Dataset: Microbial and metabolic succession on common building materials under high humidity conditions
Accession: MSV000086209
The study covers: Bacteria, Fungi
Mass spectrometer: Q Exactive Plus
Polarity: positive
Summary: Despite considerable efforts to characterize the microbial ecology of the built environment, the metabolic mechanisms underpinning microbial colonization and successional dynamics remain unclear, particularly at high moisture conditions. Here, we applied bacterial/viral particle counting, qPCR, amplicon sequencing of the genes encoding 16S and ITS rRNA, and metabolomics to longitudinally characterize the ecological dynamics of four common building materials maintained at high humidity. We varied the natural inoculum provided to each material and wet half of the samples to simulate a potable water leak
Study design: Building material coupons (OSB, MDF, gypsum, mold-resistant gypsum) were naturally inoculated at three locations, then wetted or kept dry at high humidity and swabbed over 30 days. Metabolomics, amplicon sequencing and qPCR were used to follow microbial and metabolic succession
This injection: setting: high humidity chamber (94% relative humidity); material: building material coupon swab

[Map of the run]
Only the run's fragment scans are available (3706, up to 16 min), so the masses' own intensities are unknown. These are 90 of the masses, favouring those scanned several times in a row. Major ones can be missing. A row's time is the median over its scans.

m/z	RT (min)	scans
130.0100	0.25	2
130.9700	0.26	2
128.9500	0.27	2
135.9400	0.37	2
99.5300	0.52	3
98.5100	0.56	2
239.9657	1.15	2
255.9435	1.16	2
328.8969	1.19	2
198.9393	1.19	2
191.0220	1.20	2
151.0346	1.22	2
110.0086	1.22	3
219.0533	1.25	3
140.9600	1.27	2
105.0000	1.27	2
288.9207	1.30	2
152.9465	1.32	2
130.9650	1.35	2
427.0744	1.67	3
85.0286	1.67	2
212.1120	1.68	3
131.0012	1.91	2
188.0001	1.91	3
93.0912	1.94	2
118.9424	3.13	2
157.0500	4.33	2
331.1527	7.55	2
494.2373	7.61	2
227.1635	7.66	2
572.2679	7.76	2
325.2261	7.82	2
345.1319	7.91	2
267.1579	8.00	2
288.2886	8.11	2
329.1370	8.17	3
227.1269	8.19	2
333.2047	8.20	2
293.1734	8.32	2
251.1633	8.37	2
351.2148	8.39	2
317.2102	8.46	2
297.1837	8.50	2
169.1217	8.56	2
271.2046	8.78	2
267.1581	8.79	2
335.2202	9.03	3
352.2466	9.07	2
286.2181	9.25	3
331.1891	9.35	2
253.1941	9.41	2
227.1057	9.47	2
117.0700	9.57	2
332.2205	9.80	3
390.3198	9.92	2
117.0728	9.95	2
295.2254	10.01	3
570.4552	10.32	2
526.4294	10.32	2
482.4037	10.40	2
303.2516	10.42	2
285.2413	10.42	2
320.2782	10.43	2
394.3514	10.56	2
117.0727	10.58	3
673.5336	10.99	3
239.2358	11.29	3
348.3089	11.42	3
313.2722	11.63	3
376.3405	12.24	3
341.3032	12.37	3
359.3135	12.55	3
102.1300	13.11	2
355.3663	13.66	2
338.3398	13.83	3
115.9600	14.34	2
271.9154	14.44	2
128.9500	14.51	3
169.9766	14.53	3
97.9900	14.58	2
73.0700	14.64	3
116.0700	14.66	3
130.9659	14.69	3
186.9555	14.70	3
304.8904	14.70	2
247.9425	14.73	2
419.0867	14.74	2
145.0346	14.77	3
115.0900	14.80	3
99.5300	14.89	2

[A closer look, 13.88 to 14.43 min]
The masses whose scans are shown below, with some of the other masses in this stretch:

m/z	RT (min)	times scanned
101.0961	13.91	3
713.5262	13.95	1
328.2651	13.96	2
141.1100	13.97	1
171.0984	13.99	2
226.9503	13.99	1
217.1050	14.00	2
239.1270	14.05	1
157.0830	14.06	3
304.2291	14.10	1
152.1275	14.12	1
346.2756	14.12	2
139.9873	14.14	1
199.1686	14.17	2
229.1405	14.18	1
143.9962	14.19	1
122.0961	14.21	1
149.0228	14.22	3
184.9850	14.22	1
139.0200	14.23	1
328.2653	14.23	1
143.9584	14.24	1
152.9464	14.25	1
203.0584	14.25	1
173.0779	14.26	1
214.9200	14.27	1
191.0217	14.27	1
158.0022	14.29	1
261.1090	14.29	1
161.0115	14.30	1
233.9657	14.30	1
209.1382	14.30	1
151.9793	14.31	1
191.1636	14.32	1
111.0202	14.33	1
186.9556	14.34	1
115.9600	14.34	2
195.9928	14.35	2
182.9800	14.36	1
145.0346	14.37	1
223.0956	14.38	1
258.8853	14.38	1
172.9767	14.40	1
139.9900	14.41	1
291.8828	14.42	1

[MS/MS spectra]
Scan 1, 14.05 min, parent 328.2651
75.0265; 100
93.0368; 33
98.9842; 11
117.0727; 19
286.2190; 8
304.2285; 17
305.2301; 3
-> Ranked ion formulas (unconfirmed): C19H38NOS+ 0.32.

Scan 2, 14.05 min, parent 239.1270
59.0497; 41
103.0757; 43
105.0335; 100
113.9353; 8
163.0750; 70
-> Likely formula C13H18O4 ([M+H]+, ion C13H19O4+). Likely class: Benzene and substituted derivatives.
Peaks:
- m/z 163.0750 C10H11O2+ (C3H8O2 lost)
- m/z 105.0335 C7H5O+ (C6H14O3 lost)
- m/z 103.0757 C5H11O2+ (C8H8O2 lost)
- m/z 59.0497 C3H7O+ (C10H12O3 lost)
Possible structures for C13H18O4 [M+H]+ (probability):
- 2-(2-hydroxypropoxy)propyl benzoate, CC(O)COC(C)COC(=O)c1ccccc1 0.14
- 2-(1-hydroxypropan-2-yloxy)propyl benzoate, CC(CO)OC(C)COC(=O)c1ccccc1 0.04
- 3-(1-hydroxypropoxy)propyl benzoate, CCC(O)OCCCOC(=O)c1ccccc1 0.03
- none of these 0.79

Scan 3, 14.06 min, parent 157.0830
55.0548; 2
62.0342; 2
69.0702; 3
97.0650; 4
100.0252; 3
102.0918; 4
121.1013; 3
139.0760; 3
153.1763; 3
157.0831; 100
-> Composition C6H14NaO3+; not identified further. Another ion of the same compound would help confirm this.

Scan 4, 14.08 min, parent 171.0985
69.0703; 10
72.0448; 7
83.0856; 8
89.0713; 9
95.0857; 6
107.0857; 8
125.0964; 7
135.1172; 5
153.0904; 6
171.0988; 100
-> Tentative composition C7H16NaO3+. Another ion of the same compound would help confirm this.

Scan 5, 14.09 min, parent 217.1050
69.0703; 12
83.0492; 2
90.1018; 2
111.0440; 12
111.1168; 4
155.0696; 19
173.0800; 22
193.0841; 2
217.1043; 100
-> By mass alone: 111.0440 C6H7O2+, 90.1018 C3H12N3+.

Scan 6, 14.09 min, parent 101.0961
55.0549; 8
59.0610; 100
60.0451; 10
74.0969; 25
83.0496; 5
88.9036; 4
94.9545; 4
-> Tentative composition C6H13O+. This scan alone may not settle the call. Some main peaks are unassigned, so the spectrum may be mixed.

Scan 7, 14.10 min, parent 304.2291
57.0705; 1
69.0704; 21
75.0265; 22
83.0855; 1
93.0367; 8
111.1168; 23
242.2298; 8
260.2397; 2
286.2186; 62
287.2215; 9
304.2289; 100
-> Neutral losses: H2O to 286.2186. Ranked ion formulas (unconfirmed): C16H34NO2S+ 0.55. Top candidate: [M+H]+ of C16H33NO2S. If C16H34NO2S+: assigned ions: 286.2186 C16H32NOS+, 111.1168 C8H15+, 93.0367 C3H9OS+, 75.0265 C3H7S+, 69.0704 C5H9+.

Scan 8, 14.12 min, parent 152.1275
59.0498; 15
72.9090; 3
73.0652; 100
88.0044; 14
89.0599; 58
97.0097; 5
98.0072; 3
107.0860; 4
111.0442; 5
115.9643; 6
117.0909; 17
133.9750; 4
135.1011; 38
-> [M+NH4]+ of C6H14O3, probably 2-(2-Ethoxyethoxy)ethanol, CCOCCOCCO. Likely class: Organooxygen compounds.
Peaks:
- m/z 135.1011 C6H15O3+ (NH3 lost)
- m/z 117.0909 C6H13O2+ (H2O + NH3 lost)
- m/z 89.0599 C4H9O2+
- m/z 73.0652 C4H9O+ (piece *CCOCC)
- m/z 59.0498 C3H7O+
Possible structures for C6H14O3 [M+NH4]+ (probability):
- 2-(2-Ethoxyethoxy)ethanol, CCOCCOCCO 0.80
- none of these 0.20

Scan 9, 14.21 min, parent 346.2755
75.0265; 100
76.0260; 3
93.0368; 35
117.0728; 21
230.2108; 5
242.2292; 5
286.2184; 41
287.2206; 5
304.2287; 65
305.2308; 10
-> Neutral losses: C3H6 to 304.2287. Ranked ion formulas (unconfirmed): C19H40NO2S+ 0.13.

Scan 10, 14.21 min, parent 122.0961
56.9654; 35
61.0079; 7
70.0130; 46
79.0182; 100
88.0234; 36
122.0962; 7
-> Tentative composition C8H12N+. This spectrum alone may not be enough to confirm it. Some main peaks are unassigned, so the spectrum may be mixed.

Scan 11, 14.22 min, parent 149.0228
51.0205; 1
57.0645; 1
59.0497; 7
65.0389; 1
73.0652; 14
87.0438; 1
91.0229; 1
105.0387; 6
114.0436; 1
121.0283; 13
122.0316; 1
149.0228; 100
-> Composition C8H5O3+; not identified further.

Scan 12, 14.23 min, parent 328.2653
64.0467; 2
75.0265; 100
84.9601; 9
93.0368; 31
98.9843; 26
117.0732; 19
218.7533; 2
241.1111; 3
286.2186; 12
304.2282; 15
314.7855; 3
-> Neutral losses: C3H6 to 286.2186. Ranked ion formulas (unconfirmed): C19H38NOS+ 0.22.

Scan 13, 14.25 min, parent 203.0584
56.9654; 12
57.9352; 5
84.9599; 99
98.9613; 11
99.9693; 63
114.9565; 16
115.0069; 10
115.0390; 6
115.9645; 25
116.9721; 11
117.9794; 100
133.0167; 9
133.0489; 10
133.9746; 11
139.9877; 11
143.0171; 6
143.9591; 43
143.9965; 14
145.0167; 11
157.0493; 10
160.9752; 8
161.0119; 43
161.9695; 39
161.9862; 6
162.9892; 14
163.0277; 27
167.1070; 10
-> Neutral losses: C3H6 to 161.0119.

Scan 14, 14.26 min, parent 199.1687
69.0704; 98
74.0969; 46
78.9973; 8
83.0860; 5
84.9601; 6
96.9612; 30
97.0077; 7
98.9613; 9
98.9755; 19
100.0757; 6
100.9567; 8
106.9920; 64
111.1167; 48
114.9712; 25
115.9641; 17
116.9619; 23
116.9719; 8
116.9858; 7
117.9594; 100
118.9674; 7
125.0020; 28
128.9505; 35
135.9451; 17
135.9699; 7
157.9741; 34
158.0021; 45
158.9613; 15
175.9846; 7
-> Likely formula C12H22O2 ([M+H]+, ion C12H23O2+). Some main peaks are unassigned, so the spectrum may be mixed.

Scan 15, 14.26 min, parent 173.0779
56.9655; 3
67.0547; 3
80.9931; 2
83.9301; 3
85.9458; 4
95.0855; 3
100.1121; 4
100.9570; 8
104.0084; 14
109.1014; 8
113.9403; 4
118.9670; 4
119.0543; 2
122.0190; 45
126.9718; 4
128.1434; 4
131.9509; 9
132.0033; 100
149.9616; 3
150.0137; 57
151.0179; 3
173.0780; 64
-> Tentative composition C6H14NaO4+. Some main peaks are unassigned, so the spectrum may be mixed.

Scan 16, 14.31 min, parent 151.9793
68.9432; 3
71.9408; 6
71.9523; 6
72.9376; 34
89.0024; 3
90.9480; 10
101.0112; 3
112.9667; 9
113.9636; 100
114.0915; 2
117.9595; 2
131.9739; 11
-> Likely inorganic or metal-containing ion.

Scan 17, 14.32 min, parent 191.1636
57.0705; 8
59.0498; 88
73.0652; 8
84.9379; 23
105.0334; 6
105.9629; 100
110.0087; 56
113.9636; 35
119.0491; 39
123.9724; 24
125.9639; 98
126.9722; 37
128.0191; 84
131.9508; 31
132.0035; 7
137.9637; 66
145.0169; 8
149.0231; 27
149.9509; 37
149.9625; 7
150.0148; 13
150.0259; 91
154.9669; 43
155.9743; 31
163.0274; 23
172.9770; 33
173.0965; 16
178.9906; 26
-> Composition C10H23O3+; not identified further. This scan alone may not settle the call. Some main peaks are unassigned, so the spectrum may be mixed.

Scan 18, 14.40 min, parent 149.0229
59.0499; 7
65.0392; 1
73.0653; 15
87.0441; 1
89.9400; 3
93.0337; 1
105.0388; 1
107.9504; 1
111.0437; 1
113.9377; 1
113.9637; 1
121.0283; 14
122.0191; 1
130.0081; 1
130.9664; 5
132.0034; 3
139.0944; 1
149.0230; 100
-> Composition C8H5O3+; not identified further. This scan alone may not settle the call.

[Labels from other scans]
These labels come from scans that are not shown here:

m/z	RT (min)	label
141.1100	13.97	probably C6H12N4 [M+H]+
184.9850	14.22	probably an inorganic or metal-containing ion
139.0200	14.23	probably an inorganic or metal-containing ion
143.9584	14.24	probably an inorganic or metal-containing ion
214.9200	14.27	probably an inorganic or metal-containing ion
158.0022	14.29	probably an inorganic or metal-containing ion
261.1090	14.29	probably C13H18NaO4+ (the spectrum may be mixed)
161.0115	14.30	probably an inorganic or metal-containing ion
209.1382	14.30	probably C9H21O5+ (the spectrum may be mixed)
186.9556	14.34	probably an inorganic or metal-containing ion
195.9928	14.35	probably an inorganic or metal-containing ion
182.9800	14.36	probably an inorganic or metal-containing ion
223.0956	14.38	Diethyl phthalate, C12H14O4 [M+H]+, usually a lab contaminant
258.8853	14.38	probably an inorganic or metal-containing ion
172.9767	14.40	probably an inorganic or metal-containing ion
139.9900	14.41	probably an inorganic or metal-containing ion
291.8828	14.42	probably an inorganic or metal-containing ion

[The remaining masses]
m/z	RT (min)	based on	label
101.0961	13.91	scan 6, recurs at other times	tentatively C6H13O+ (the spectrum may be mixed) (perhaps background, or a peak's tail)
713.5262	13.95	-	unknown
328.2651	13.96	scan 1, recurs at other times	unknown (perhaps background, or a peak's tail)
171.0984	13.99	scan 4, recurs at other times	tentatively C7H16NaO3+ (perhaps background, or a peak's tail)
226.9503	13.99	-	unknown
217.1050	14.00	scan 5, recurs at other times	unknown (perhaps background, or a peak's tail)
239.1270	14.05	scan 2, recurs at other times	probably C13H18O4 [M+H]+ (perhaps background, or a peak's tail)
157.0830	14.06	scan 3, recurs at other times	probably C6H14NaO3+ (perhaps background, or a peak's tail)
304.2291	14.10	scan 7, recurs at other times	unknown (perhaps background, or a peak's tail)
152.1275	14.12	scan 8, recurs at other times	likely 2-(2-Ethoxyethoxy)ethanol, C6H14O3 [M+NH4]+, usually a lab contaminant (perhaps background, or a peak's tail)
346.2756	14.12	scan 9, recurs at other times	unknown (perhaps background, or a peak's tail)
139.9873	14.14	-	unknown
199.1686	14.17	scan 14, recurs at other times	probably C12H22O2 [M+H]+ (the spectrum may be mixed) (perhaps background, or a peak's tail)
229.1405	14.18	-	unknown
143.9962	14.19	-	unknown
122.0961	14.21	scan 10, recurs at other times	tentatively C8H12N+ (the spectrum may be mixed) (perhaps background, or a peak's tail)
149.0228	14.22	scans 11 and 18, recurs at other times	probably C8H5O3+ (perhaps background, or a peak's tail)
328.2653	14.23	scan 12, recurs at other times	unknown (perhaps background, or a peak's tail)
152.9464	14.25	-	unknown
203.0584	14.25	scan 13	unknown
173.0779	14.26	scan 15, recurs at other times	tentatively C6H14NaO4+ (the spectrum may be mixed) (perhaps background, or a peak's tail)
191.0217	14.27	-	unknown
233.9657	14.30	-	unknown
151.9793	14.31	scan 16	probably an inorganic or metal-containing ion
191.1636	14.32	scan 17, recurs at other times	probably C10H23O3+ (the spectrum may be mixed) (perhaps background, or a peak's tail)
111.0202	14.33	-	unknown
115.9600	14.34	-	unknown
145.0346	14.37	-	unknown